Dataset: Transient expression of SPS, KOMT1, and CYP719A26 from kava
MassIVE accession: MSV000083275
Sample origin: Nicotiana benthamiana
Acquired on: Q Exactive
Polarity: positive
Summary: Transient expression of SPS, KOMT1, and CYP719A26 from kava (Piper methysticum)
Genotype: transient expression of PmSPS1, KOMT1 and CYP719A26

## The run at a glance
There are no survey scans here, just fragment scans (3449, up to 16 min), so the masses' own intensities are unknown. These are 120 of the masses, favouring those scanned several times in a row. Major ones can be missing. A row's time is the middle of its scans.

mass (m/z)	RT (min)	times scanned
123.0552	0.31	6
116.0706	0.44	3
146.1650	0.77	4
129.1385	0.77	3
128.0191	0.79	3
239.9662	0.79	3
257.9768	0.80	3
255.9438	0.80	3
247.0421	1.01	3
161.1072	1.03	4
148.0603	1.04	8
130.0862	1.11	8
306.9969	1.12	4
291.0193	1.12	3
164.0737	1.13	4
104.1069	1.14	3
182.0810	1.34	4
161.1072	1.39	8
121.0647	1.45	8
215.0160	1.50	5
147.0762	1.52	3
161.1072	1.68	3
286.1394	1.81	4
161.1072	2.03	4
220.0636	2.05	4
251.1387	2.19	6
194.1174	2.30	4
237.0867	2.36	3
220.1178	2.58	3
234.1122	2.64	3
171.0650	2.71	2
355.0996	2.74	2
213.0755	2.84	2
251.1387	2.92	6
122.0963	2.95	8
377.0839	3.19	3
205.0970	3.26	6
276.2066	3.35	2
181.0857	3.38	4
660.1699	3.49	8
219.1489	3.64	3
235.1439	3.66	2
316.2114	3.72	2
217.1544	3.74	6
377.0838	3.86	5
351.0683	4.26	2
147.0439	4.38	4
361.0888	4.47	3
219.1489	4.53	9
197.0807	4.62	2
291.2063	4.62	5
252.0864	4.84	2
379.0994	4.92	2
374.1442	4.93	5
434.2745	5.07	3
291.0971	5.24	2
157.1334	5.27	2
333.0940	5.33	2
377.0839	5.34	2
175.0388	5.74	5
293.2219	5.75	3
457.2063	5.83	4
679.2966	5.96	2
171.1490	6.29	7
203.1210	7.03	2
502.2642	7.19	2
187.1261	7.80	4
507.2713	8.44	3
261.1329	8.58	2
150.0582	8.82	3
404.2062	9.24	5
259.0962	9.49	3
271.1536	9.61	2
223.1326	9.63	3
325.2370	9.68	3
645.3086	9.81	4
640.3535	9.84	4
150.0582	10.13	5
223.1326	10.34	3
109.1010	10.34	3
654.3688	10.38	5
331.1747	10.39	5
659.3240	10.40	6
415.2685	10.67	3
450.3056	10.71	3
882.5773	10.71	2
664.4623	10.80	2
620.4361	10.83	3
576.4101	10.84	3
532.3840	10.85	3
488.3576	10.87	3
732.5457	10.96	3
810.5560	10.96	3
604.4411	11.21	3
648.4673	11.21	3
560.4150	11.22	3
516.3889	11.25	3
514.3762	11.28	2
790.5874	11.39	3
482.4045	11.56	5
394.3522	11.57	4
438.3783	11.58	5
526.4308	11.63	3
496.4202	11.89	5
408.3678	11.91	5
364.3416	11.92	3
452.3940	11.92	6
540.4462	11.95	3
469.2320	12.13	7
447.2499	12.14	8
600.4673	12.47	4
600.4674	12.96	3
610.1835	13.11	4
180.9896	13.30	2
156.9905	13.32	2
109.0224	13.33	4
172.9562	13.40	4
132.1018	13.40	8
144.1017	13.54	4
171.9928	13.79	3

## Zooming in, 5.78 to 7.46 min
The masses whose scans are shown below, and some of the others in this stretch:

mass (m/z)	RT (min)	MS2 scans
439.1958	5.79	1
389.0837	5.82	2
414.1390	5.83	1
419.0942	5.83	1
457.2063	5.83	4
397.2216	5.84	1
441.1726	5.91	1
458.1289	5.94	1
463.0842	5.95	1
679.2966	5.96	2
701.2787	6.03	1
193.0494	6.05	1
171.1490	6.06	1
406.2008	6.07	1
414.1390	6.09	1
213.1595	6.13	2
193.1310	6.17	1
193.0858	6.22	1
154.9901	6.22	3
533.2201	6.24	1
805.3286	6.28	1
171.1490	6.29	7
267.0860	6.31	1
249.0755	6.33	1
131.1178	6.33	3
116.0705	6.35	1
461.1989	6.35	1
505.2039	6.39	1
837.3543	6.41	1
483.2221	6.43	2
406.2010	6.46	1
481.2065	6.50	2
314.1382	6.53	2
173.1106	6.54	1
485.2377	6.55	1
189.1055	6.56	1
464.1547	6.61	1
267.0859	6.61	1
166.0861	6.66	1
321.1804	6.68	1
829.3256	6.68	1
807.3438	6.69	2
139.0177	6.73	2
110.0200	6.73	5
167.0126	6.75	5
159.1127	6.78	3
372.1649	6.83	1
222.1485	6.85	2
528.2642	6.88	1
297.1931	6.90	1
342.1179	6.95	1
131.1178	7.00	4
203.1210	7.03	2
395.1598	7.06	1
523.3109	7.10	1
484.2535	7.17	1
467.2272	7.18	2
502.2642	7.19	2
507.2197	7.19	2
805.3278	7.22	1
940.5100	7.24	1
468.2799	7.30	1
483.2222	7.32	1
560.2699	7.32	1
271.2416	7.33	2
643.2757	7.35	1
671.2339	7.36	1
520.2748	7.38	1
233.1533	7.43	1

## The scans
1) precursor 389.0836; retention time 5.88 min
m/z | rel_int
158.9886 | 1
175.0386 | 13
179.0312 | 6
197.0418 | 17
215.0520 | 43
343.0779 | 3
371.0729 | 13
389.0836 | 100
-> Level 3: related to the [M+Na]+ ion of Chlorogenic Acid, O=C(C=Cc1ccc(O)c(O)c1)OC1CC(O)(C(=O)O)CC(O)C1O, with +C (+12.0000 Da). Formula C17H18O9, [M+Na]+. Treat the relationship as a lead only.
Assigned peaks:
175.0386 C10H7O3+
179.0312 C7H8NaO4+
197.0418 C7H10NaO5+
215.0520 C7H12NaO6+
343.0779 C16H16NaO7+ (CH2O2 lost)
371.0729 C17H16NaO8+ (H2O lost)
389.0836 C17H18NaO9+ precursor

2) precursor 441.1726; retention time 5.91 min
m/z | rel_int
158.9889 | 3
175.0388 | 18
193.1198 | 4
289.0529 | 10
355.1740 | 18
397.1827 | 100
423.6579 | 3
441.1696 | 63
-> Neutral losses: CO2 to 397.1827. Tentative formulas, best first: C19H30NaO10+ 0.78. Top candidate: [M+Na]+ of C19H30O10. Assuming C19H30NaO10+: assigned product ions: 397.1827 C18H30NaO8+, 355.1740 C18H27O7+, 289.0529 C9H14NaO9+, 175.0388 C10H7O3+.

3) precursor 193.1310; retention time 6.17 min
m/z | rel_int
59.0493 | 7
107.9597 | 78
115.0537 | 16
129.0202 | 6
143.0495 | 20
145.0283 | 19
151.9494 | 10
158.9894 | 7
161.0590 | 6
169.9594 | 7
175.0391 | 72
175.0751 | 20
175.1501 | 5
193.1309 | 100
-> The ion is C9H18N2NaO+. Another ion of the same compound would help confirm this. Some main peaks are unassigned, so the spectrum may be mixed.

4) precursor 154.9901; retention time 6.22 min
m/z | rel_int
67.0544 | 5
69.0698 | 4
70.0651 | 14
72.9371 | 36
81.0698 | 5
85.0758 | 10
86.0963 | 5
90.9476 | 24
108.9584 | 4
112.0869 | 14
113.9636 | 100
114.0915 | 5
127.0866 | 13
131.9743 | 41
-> Likely inorganic or metal-containing ion.

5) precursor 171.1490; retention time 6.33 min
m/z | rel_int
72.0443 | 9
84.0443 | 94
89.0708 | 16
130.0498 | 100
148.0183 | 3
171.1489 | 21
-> Best ion formula, uncertain: C9H19N2O+.
Assigned peaks:
72.0443 C3H6NO+ (C6H13N lost)
84.0443 C4H6NO+ (C5H13N lost)
89.0708 C3H9N2O+ (C6H10 lost)
171.1489 C9H19N2O+ precursor

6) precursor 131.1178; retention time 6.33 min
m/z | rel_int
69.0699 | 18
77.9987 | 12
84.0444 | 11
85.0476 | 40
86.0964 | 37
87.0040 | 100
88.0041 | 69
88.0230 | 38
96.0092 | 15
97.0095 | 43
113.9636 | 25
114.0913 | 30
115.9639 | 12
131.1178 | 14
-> C6H15N2O+; most likely C6H14N2O as [M+H]+. No structure assigned. Some main peaks are unassigned, so the spectrum may be mixed.

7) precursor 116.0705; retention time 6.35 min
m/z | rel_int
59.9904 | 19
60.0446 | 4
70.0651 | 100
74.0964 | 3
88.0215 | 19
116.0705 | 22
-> Likely Proline, O=C(O)C1CCCN1 or a close isomer (C5H9NO2, [M+H]+). Likely class: Carboxylic acids and derivatives.
Possible structures for C5H9NO2 [M+H]+ (probability):
Proline, O=C(O)C1CCCN1: 0.42
something else: 0.58
Assigned peaks:
70.0651 C4H8N+ (CH2O2 lost)
116.0705 C5H10NO2+ precursor

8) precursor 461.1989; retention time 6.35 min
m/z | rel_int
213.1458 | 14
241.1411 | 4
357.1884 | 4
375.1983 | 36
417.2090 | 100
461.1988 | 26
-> Best ion formula, uncertain: C19H34NaO11+.
Assigned peaks:
213.1458 C10H22NaO3+
241.1411 C11H22NaO4+
375.1983 C16H32NaO8+ (C3H2O3 lost)
417.2090 C18H34NaO9+ (CO2 lost)
461.1988 C19H34NaO11+ precursor

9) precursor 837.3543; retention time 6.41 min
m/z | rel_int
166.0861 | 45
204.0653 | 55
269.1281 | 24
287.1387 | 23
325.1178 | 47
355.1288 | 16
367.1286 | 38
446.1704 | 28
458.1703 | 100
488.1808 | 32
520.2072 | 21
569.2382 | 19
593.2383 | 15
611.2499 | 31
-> Best ion formula, uncertain: C42H53N4O14+.
Assigned peaks:
166.0861 C9H12NO2+
204.0653 C11H10NO3+
269.1281 C16H17N2O2+
287.1387 C16H19N2O3+
325.1178 C18H17N2O4+
355.1288 C19H19N2O5+
367.1286 C20H19N2O5+
446.1704 C25H24N3O5+
458.1703 C26H24N3O5+
488.1808 C27H26N3O6+
520.2072 C28H30N3O7+
593.2383 C33H37O10+
611.2499 C34H35N4O7+

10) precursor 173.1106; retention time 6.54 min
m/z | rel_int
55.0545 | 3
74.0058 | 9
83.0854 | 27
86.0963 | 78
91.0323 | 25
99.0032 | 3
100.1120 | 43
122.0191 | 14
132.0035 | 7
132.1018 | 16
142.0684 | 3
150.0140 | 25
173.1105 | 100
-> C8H17N2S+; most likely C8H16N2S as [M+H]+. No structure assigned.
Possible structures for C8H16N2S [M+H]+ (probability):
1-cyclohexyl-3-methylthiourea, CNC(=S)NC1CCCCC1: 0.35
something else: 0.65
Assigned peaks:
55.0545 C4H7+
74.0058 C2H4NS+ (C6H13N lost)
83.0854 C6H11+ (C2H6N2S lost)
86.0963 C5H12N+ (C3H5NS lost)
91.0323 C2H7N2S+ (C6H10 lost)
100.1120 C6H14N+ (C2H3NS lost)
173.1105 C8H17N2S+ precursor

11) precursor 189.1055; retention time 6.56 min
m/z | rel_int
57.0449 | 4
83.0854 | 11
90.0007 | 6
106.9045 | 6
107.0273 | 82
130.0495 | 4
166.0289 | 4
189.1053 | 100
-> Best ion formula, uncertain: C8H17N2OS+.
Possible structures for C8H16N2OS [M+H]+ (probability):
2-amino-N-cyclohexyl-2-sulfanylacetamide, NC(S)C(=O)NC1CCCCC1: 0.19
something else: 0.81
Assigned peaks:
57.0449 C2H5N2+
83.0854 C6H11+
90.0007 C2H4NOS+ (C6H13N lost)
107.0273 C2H7N2OS+ (C6H10 lost)
189.1053 C8H17N2OS+ precursor

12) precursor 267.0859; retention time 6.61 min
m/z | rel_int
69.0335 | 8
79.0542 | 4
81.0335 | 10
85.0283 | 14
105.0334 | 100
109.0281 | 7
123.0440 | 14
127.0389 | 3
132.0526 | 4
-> The ion is C13H15O6+. Likely class: Benzene and substituted derivatives. Possibly formed in the source.
Assigned peaks:
69.0335 C4H5O+
79.0542 C6H7+
81.0335 C5H5O+
85.0283 C4H5O2+
105.0334 C7H5O+
109.0281 C6H5O2+
123.0440 C7H7O2+

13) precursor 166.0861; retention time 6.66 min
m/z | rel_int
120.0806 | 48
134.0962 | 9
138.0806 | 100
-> The ion is C9H12NO2+. Some main peaks are unassigned, so the spectrum may be mixed.

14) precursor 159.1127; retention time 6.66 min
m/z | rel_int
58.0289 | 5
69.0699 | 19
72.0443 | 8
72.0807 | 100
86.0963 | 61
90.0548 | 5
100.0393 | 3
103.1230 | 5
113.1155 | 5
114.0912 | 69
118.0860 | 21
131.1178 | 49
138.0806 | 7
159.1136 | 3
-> The ion is C7H15N2O2+.
Assigned peaks:
58.0289 C2H4NO+
69.0699 C5H9+ (C2H6N2O2 lost)
72.0443 C3H6NO+ (C4H9NO lost)
72.0807 C4H10N+ (C3H5NO2 lost)
86.0963 C5H12N+ (C2H3NO2 lost)
90.0548 C3H8NO2+ (C4H7N lost)
103.1230 C5H15N2+ (C2O2 lost)
114.0912 C6H12NO+ (CH3NO lost)
118.0860 C5H12NO2+ (C2H3N lost)
131.1178 C6H15N2O+ (CO lost)
159.1136 C7H15N2O2+ precursor

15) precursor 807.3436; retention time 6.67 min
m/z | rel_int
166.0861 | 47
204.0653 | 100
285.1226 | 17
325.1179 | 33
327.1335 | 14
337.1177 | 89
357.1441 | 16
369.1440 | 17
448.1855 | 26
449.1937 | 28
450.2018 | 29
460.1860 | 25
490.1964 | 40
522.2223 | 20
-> [M+H]+ of C41H50N4O13; a weak lead is C=CC1=C(C)C(Cc2[nH]c(C3c4[nH]c(Cc5[nH]c(C=O)c(C)c5CCOC5OC(CO)C(O)C(O)C5O)c(C)c4C(=O)C3C(=O)OC)c(CCC(=O)O)c2C)NC1=O or something close to it.
Assigned peaks:
166.0861 C9H12NO2+
204.0653 C11H10NO3+
285.1226 C16H17N2O3+
325.1179 C18H17N2O4+
327.1335 C18H19N2O4+
337.1177 C19H17N2O4+
357.1441 C19H21N2O5+
369.1440 C20H21N2O5+
448.1855 C25H26N3O5+
449.1937 C25H27N3O5+•
450.2018 C25H28N3O5+
460.1860 C26H26N3O5+
490.1964 C27H28N3O6+
522.2223 C28H32N3O7+

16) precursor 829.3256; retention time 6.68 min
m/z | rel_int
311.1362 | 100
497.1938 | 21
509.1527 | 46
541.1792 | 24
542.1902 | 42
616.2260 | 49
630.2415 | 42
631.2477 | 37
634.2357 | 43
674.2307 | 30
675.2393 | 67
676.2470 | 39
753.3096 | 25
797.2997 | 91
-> Elutes with scan 15, and the two masses fit one molecule, C41H50N4O13, as [M+H]+ there and [M+Na]+ here. That would make the ion C41H50N4NaO13+.
Assigned peaks:
311.1362 C16H20N2NaO3+
509.1527 C24H26N2NaO9+
541.1792 C25H30N2NaO10+
616.2260 C31H35N3NaO9+
630.2415 C32H37N3NaO9+
634.2357 C31H37N3NaO10+
674.2307 C33H37N3NaO11+
676.2470 C33H39N3NaO11+
753.3096 C39H46N4NaO10+ (C2H4O3 lost)
797.2997 C40H46N4NaO12+ (CH4O lost)

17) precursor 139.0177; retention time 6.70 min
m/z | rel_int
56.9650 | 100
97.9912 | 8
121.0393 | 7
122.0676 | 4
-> Probably not a sample metabolite as such: calcium adduct ion, CaC4H7N2O+. This scan alone may not settle the call.

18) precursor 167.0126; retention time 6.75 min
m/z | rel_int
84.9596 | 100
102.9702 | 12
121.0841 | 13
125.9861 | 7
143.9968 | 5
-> Likely inorganic or metal-containing ion.

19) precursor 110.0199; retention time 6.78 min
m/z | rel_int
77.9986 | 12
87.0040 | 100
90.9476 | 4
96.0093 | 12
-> Likely inorganic or metal-containing ion.

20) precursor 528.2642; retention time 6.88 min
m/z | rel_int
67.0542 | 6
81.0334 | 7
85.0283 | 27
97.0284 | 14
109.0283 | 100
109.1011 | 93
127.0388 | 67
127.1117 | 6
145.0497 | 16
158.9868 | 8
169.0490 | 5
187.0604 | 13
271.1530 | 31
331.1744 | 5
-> C22H42NO13+; most likely C22H38O13 as [M+NH4]+. No structure assigned.
Assigned peaks:
67.0542 C5H7+
81.0334 C5H5O+
85.0283 C4H5O2+
97.0284 C5H5O2+
109.0283 C6H5O2+
109.1011 C8H13+
127.0388 C6H7O3+
127.1117 C8H15O+
145.0497 C6H9O4+
169.0490 C8H9O4+
187.0604 C8H11O5+
271.1530 C14H23O5+
331.1744 C16H27O7+

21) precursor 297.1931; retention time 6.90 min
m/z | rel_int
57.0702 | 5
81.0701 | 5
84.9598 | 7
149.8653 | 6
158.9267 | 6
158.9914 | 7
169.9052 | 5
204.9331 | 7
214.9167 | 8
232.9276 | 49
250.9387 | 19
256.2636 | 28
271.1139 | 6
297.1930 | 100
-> Low-mass fragments fit 81.0701 C6H9+, 57.0702 C4H9+.

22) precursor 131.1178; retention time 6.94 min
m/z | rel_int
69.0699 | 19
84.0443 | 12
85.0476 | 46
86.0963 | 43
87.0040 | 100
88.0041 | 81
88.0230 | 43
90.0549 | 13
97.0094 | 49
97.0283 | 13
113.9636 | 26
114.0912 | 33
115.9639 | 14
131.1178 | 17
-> C6H15N2O+; most likely C6H14N2O as [M+H]+. No structure assigned. Some main peaks are unassigned, so the spectrum may be mixed.

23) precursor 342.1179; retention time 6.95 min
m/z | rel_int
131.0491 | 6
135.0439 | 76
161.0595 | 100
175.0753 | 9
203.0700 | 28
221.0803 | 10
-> The ion is C15H20NO8+.
Assigned peaks:
131.0491 C9H7O+
135.0439 C8H7O2+
161.0595 C10H9O2+
175.0753 C11H11O2+
203.0700 C12H11O3+
221.0803 C12H13O4+

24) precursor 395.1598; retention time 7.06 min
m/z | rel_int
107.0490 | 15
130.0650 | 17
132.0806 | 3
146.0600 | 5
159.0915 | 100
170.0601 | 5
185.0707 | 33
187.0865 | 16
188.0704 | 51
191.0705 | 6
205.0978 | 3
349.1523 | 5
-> C22H23N2O5+; most likely C22H22N2O5 as [M+H]+. No structure assigned. Likely class: Carboxylic acids and derivatives.
Possible structures for C22H22N2O5 [M+H]+ (probability):
O=C(CCc1ccc(O)cc1)CC(=O)NC(Cc1c[nH]c2ccccc12)C(=O)O (in silico): 0.21
something else: 0.79
Assigned peaks:
107.0490 C7H7O+
130.0650 C9H8N+
146.0600 C9H8NO+
159.0915 C10H11N2+
170.0601 C11H8NO+
185.0707 C11H9N2O+
187.0865 C11H11N2O+
188.0704 C11H10NO2+
191.0705 C11H11O3+

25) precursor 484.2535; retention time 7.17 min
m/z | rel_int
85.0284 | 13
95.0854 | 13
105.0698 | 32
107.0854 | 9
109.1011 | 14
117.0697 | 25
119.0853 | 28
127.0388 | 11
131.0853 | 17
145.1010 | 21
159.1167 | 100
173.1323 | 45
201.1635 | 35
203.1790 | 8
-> C24H38NO9+; most likely C24H34O9 as [M+NH4]+. No structure assigned.
Assigned peaks:
85.0284 C4H5O2+
95.0854 C7H11+
105.0698 C8H9+
107.0854 C8H11+
109.1011 C8H13+
117.0697 C9H9+
119.0853 C9H11+
127.0388 C6H7O3+
131.0853 C10H11+
145.1010 C11H13+
159.1167 C12H15+
173.1323 C13H17+
201.1635 C15H21+
203.1790 C15H23+

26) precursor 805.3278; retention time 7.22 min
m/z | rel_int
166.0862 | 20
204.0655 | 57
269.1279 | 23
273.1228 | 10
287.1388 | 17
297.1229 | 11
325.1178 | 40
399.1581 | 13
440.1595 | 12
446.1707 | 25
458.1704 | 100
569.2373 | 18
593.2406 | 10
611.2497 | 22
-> [M+H]+ of C41H48N4O13. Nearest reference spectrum Ep-PxB-5, c12[nH]c(Cc3[nH]c(C=O)c(C)c3CCOC3OC(CO)C(O)C(O)C3O)c(C)c1C(=O)C(C(=O)OC)C2c1[nH]c(C=C2NC(=O)C(C=C)=C2C)c(C)c1CCC(=O)O; the fit is partial, so an isomer is as likely.
Assigned peaks:
166.0862 C9H12NO2+
204.0655 C11H10NO3+
269.1279 C16H17N2O2+
273.1228 C15H17N2O3+
287.1388 C16H19N2O3+
297.1229 C17H17N2O3+
325.1178 C18H17N2O4+
399.1581 C26H23O4+
440.1595 C26H22N3O4+
446.1707 C25H24N3O5+
458.1704 C26H24N3O5+

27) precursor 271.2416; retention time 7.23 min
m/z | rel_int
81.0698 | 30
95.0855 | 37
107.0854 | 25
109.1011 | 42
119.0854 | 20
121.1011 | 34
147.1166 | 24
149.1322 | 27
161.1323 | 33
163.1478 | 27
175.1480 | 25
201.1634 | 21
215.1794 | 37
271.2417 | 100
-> The ion is C20H31+.
Assigned peaks:
81.0698 C6H9+
95.0855 C7H11+
107.0854 C8H11+
109.1011 C8H13+
119.0854 C9H11+
121.1011 C9H13+
147.1166 C11H15+
149.1322 C11H17+
161.1323 C12H17+
163.1478 C12H19+
175.1480 C13H19+ (C7H12 lost)
201.1634 C15H21+ (C5H10 lost)
215.1794 C16H23+ (C4H8 lost)
271.2417 C20H31+ precursor

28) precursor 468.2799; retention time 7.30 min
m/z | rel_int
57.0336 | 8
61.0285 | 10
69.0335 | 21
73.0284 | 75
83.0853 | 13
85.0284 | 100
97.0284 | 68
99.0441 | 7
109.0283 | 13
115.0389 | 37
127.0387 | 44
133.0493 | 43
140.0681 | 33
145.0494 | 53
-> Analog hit: 2-octoxy-6-[[(2S,3R,4S,5R)-3,4,5-trihydroxyoxan-2-yl]oxymethyl]oxane-3,4,5-triol | CCCCCCCCOC1OC(COC2OCC(O)C(O)C2O)C(O)C(O)C1O | [M+NH4]+ | delta +26.0157 | +C2H2. Ion C21H42NO10+, neutral C21H38O10. The formula is firmer than the structure.
Assigned peaks:
57.0336 C3H5O+
61.0285 C2H5O2+
69.0335 C4H5O+
73.0284 C3H5O2+
85.0284 C4H5O2+
97.0284 C5H5O2+
99.0441 C5H7O2+
109.0283 C6H5O2+
115.0389 C5H7O3+
127.0387 C6H7O3+
133.0493 C5H9O4+
145.0494 C6H9O4+

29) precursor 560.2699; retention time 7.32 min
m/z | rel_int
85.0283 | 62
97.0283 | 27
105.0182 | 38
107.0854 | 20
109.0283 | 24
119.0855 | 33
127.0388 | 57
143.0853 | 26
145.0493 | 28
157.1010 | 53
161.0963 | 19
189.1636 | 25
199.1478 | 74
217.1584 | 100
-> C26H42NO12+; most likely C26H38O12 as [M+NH4]+. No structure assigned.
Assigned peaks:
85.0283 C4H5O2+
97.0283 C5H5O2+
105.0182 C3H5O4+
107.0854 C8H11+
109.0283 C6H5O2+
119.0855 C9H11+
127.0388 C6H7O3+
143.0853 C11H11+
145.0493 C6H9O4+
157.1010 C12H13+
161.0963 C11H13O+
189.1636 C14H21+
199.1478 C15H19+
217.1584 C15H21O+

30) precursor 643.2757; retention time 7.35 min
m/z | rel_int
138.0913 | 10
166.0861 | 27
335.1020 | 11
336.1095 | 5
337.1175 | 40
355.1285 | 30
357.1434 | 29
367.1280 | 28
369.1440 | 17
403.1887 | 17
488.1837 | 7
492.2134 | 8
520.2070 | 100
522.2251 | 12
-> C35H39N4O8+; most likely C35H38N4O8 as [M+H]+. No structure assigned. Likely class: Tetrapyrroles and derivatives.
Assigned peaks:
138.0913 C8H12NO+
166.0861 C9H12NO2+
335.1020 C19H15N2O4+
337.1175 C19H17N2O4+
355.1285 C19H19N2O5+
357.1434 C19H21N2O5+
367.1280 C20H19N2O5+
369.1440 C20H21N2O5+
403.1887 C24H25N3O3+•
488.1837 C32H26NO4+
492.2134 C27H30N3O6+
520.2070 C28H30N3O7+

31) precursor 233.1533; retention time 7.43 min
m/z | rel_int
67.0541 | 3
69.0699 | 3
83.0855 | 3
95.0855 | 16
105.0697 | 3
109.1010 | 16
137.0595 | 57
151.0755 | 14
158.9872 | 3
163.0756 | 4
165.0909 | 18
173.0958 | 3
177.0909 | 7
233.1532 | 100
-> C15H21O2+; most likely C15H20O2 as [M+H]+. No structure assigned.
Assigned peaks:
67.0541 C5H7+
69.0699 C5H9+
83.0855 C6H11+
95.0855 C7H11+
105.0697 C8H9+
109.1010 C8H13+
137.0595 C8H9O2+ (C7H12 lost)
151.0755 C9H11O2+ (C6H10 lost)
163.0756 C10H11O2+ (C5H10 lost)
165.0909 C10H13O2+ (C5H8 lost)
173.0958 C12H13O+ (C3H8O lost)
177.0909 C11H13O2+ (C4H8 lost)
233.1532 C15H21O2+ precursor

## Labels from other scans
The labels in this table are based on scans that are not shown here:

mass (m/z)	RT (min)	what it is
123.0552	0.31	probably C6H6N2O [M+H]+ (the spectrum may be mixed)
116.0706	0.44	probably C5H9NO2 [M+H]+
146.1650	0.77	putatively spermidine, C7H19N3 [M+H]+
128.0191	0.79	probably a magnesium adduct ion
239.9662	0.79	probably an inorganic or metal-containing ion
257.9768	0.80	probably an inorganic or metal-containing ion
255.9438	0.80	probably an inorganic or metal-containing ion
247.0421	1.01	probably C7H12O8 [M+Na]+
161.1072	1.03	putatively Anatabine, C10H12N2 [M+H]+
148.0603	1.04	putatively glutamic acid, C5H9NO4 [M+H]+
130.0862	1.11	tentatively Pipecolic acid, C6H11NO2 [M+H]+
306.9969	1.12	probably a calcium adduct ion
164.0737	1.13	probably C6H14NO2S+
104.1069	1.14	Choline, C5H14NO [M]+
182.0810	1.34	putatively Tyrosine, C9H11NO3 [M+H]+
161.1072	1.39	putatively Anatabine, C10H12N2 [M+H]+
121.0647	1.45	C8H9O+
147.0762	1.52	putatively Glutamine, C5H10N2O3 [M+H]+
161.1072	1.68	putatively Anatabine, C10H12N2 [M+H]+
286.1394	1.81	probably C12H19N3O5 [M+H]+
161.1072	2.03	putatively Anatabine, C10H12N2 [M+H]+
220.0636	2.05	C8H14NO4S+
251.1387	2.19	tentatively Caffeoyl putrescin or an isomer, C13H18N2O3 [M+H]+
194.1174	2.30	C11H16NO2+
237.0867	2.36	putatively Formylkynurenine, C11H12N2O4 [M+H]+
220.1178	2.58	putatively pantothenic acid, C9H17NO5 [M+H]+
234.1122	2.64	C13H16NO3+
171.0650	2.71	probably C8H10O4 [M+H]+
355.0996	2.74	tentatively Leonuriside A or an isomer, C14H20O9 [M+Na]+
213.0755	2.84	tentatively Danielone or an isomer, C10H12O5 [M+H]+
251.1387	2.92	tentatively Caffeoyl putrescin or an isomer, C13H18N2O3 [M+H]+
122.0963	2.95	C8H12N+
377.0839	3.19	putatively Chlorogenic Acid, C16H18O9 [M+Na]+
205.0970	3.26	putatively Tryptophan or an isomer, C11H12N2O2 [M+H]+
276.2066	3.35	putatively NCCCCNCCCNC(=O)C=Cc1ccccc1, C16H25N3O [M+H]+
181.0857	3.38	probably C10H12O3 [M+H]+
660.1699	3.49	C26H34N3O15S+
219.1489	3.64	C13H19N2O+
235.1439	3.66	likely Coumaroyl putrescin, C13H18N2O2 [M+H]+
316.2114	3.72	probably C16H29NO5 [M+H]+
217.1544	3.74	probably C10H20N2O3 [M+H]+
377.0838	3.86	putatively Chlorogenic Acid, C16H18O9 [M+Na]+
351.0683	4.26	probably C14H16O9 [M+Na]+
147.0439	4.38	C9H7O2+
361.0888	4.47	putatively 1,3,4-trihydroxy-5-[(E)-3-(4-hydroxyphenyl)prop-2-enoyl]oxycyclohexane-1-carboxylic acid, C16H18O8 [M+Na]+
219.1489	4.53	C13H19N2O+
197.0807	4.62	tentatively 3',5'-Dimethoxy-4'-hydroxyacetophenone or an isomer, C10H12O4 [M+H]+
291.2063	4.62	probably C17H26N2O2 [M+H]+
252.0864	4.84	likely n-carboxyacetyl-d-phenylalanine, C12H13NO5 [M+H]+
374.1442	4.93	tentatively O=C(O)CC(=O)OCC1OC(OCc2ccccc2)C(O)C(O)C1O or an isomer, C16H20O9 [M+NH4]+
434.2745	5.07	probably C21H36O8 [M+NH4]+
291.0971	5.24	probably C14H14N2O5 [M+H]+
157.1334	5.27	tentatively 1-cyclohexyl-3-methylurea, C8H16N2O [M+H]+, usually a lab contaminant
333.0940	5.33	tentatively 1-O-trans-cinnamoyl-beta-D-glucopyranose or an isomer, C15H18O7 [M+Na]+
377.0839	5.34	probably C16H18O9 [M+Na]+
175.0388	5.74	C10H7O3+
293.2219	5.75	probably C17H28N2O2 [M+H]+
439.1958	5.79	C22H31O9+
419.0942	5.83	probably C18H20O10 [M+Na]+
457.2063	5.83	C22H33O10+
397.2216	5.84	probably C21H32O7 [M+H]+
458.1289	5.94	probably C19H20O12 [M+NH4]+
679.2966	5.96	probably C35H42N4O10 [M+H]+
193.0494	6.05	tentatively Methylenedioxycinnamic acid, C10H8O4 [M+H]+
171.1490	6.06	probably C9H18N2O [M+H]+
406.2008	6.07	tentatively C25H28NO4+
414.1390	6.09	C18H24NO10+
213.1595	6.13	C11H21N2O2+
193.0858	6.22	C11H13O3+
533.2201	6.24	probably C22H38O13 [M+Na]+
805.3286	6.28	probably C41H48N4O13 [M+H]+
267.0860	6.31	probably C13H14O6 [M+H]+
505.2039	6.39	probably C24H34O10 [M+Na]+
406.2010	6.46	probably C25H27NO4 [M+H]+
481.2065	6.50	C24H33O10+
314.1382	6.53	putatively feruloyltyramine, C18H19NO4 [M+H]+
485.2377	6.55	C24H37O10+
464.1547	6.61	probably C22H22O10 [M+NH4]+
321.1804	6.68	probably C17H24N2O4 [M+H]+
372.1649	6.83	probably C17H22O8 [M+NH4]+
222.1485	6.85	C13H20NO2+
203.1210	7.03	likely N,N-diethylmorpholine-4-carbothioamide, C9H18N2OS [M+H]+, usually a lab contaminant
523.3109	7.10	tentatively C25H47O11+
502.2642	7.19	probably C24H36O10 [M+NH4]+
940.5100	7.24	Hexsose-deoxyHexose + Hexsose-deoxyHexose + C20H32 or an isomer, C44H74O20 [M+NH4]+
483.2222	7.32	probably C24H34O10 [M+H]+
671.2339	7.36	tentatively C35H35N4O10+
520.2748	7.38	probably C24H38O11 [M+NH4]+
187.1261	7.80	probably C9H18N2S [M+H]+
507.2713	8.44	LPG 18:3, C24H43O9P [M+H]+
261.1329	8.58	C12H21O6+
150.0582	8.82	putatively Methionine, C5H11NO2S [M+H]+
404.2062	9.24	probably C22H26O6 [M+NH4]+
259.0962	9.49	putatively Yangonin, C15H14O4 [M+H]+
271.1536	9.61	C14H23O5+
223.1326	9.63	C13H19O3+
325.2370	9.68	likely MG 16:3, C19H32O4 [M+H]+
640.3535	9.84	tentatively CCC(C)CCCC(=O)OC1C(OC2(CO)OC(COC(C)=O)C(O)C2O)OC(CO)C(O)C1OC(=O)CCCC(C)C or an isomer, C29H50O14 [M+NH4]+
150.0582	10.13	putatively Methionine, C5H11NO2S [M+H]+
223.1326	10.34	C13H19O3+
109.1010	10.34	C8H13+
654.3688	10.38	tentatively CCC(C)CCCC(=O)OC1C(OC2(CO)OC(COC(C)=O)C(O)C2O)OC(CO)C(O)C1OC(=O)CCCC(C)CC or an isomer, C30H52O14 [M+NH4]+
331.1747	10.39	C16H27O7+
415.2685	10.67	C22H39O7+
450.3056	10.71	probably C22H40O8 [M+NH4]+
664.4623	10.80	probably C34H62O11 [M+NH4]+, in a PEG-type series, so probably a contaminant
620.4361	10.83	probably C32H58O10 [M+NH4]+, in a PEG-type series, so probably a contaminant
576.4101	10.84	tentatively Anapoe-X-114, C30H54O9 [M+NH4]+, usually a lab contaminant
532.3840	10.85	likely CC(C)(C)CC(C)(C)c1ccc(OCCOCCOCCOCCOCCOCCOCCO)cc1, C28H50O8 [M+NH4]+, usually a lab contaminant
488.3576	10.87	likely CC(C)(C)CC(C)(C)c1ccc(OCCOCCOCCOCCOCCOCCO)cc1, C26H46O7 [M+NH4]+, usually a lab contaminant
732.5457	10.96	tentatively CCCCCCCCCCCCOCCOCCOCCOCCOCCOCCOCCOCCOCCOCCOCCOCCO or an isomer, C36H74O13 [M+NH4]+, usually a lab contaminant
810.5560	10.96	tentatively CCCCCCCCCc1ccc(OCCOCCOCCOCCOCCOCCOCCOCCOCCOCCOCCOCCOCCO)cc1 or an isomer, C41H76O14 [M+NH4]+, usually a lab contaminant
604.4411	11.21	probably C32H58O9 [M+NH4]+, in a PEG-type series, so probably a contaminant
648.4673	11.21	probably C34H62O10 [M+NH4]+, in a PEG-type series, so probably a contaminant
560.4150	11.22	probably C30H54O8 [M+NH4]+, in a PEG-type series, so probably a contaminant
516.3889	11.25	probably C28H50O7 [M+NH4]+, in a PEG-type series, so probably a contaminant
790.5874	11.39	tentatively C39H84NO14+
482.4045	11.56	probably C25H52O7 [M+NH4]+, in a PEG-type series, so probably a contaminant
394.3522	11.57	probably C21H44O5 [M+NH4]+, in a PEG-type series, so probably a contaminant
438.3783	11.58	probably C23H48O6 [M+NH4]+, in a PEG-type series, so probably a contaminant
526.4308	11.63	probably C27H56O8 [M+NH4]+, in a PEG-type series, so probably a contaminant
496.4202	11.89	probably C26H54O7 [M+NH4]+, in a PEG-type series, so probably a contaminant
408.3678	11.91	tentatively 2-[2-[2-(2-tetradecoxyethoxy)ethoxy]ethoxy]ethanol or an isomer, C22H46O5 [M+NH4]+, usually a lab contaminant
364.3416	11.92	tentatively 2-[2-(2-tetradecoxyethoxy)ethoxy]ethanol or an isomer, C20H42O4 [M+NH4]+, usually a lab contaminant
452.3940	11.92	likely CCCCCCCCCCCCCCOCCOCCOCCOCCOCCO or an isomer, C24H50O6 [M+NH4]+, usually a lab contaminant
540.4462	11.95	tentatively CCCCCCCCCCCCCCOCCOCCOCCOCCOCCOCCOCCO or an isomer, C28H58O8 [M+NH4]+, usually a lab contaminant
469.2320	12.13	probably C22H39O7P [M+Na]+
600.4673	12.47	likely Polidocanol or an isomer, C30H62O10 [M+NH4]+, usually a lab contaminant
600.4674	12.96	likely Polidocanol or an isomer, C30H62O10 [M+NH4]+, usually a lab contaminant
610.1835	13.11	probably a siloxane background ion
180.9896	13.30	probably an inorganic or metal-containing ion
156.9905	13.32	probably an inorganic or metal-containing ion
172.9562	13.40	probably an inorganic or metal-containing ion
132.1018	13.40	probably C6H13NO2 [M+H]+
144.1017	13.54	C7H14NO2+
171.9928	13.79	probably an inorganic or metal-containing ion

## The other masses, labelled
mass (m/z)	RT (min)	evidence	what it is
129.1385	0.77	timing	probably [M+H-NH3]+ of the molecule that gives 146.1650 (putatively spermidine)
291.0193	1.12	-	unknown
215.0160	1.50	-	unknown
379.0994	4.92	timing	probably [M+Na]+ of the molecule that gives 374.1442 (tentatively O=C(O)CC(=O)OCC1OC(OCc2ccccc2)C(O)C(O)C1O or an isomer)
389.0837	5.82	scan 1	probably C17H18O9 [M+Na]+
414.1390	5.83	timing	probably [M+NH4]+ of the molecule that gives 419.0942 (C18H20O10)
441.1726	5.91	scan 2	unknown
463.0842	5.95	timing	probably [M+Na]+ of the molecule that gives 458.1289 (C19H20O12)
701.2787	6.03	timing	probably [M+Na]+ of the molecule that gives 679.2966 (C35H42N4O10)
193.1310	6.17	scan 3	probably C9H18N2NaO+ (the spectrum may be mixed)
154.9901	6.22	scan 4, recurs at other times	probably an inorganic or metal-containing ion (perhaps background, or a peak's tail)
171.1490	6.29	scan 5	tentatively C9H19N2O+
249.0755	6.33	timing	probably [M+H-H2O]+ of the molecule that gives 267.0860 (C13H14O6)
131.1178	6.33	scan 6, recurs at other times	probably C6H14N2O [M+H]+ (the spectrum may be mixed) (perhaps background, or a peak's tail)
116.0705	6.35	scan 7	likely Proline or an isomer, C5H9NO2 [M+H]+
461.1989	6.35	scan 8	tentatively C19H34NaO11+
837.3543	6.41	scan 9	tentatively C42H53N4O14+
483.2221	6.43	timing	probably [M+H]+ of the molecule that gives 505.2039 (C24H34O10)
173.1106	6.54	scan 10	probably C8H16N2S [M+H]+
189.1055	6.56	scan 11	tentatively C8H17N2OS+
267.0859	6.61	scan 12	C13H15O6+
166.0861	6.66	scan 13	probably C9H12NO2+ (the spectrum may be mixed)
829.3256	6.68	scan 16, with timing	probably [M+Na]+ of the molecule that gives 807.3438 (C41H50N4O13)
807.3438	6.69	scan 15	tentatively C=CC1=C(C)C(Cc2[nH]c(C3c4[nH]c(Cc5[nH]c(C=O)c(C)c5CCOC5OC(CO)C(O)C(O)C5O)c(C)c4C(=O)C3C(=O)OC)c(CCC(=O)O)c2C)NC1=O or an isomer, C41H50N4O13 [M+H]+
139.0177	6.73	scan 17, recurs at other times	probably a calcium adduct ion (perhaps background, or a peak's tail)
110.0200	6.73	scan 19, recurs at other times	probably an inorganic or metal-containing ion (perhaps background, or a peak's tail)
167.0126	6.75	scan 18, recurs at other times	probably an inorganic or metal-containing ion (perhaps background, or a peak's tail)
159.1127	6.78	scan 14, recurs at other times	C7H15N2O2+ (perhaps background, or a peak's tail)
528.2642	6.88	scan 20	probably C22H38O13 [M+NH4]+
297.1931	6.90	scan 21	unknown
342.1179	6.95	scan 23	C15H20NO8+
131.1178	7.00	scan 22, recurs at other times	probably C6H14N2O [M+H]+ (the spectrum may be mixed) (perhaps background, or a peak's tail)
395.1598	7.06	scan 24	probably C22H22N2O5 [M+H]+
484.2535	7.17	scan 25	probably C24H34O9 [M+NH4]+
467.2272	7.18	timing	probably [M+H-H2O]+ of the molecule that gives 502.2642 (C24H36O10)
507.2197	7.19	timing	probably [M+Na]+ of the molecule that gives 502.2642 (C24H36O10)
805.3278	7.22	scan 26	tentatively Ep-PxB-5 or an isomer, C41H48N4O13 [M+H]+
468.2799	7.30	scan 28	probably C21H38O10 [M+NH4]+
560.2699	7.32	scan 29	probably C26H38O12 [M+NH4]+
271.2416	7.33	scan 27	C20H31+
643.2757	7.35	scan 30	probably C35H38N4O8 [M+H]+
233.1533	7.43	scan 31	probably C15H20O2 [M+H]+
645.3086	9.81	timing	probably [M+Na]+ of the molecule that gives 640.3535 (C29H50O14)
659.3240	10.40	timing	probably [M+Na]+ of the molecule that gives 654.3688 (C30H52O14)
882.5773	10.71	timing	probably [2M+NH4]+ of the molecule that gives 450.3056 (C22H40O8)
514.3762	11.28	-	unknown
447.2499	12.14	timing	probably [M+H]+ of the molecule that gives 469.2320 (C22H39O7P)
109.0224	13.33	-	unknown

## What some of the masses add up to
- At 0.77 min, 2 masses probably come from one molecule, putatively spermidine (C7H19N3): 146.1650 [M+H]+ and 129.1385 [M+H-NH3]+.
- At 4.93 min, 2 masses probably come from one molecule, tentatively O=C(O)CC(=O)OCC1OC(OCc2ccccc2)C(O)C(O)C1O or an isomer (C16H20O9): 374.1442 [M+NH4]+ and 379.0994 [M+Na]+.
- At 5.83 min, 2 masses probably come from one molecule, C18H20O10: 419.0942 [M+Na]+ and 414.1390 [M+NH4]+.
- At 5.94 min, 2 masses probably come from one molecule, C19H20O12: 458.1289 [M+NH4]+ and 463.0842 [M+Na]+.
- At 5.96 min, 2 masses probably come from one molecule, C35H42N4O10: 679.2966 [M+H]+ and 701.2787 [M+Na]+.
- At 6.31 min, 2 masses probably come from one molecule, C13H14O6: 267.0860 [M+H]+ and 249.0755 [M+H-H2O]+.
- At 6.39 min, 2 masses probably come from one molecule, C24H34O10: 505.2039 [M+Na]+ and 483.2221 [M+H]+.
- At 6.69 min, 2 masses probably come from one molecule, tentatively C=CC1=C(C)C(Cc2[nH]c(C3c4[nH]c(Cc5[nH]c(C=O)c(C)c5CCOC5OC(CO)C(O)C(O)C5O)c(C)c4C(=O)C3C(=O)OC)c(CCC(=O)O)c2C)NC1=O or an isomer (C41H50N4O13): 807.3438 [M+H]+ and 829.3256 [M+Na]+.
- At 7.19 min, 3 masses probably come from one molecule, C24H36O10: 502.2642 [M+NH4]+, 507.2197 [M+Na]+ and 467.2272 [M+H-H2O]+.
- At 9.84 min, 2 masses probably come from one molecule, tentatively CCC(C)CCCC(=O)OC1C(OC2(CO)OC(COC(C)=O)C(O)C2O)OC(CO)C(O)C1OC(=O)CCCC(C)C or an isomer (C29H50O14): 640.3535 [M+NH4]+ and 645.3086 [M+Na]+.
- At 10.38 min, 2 masses probably come from one molecule, tentatively CCC(C)CCCC(=O)OC1C(OC2(CO)OC(COC(C)=O)C(O)C2O)OC(CO)C(O)C1OC(=O)CCCC(C)CC or an isomer (C30H52O14): 654.3688 [M+NH4]+ and 659.3240 [M+Na]+.
- At 10.71 min, 2 masses probably come from one molecule, C22H40O8: 450.3056 [M+NH4]+ and 882.5773 [2M+NH4]+.
- At 12.13 min, 2 masses probably come from one molecule, C22H39O7P: 469.2320 [M+Na]+ and 447.2499 [M+H]+.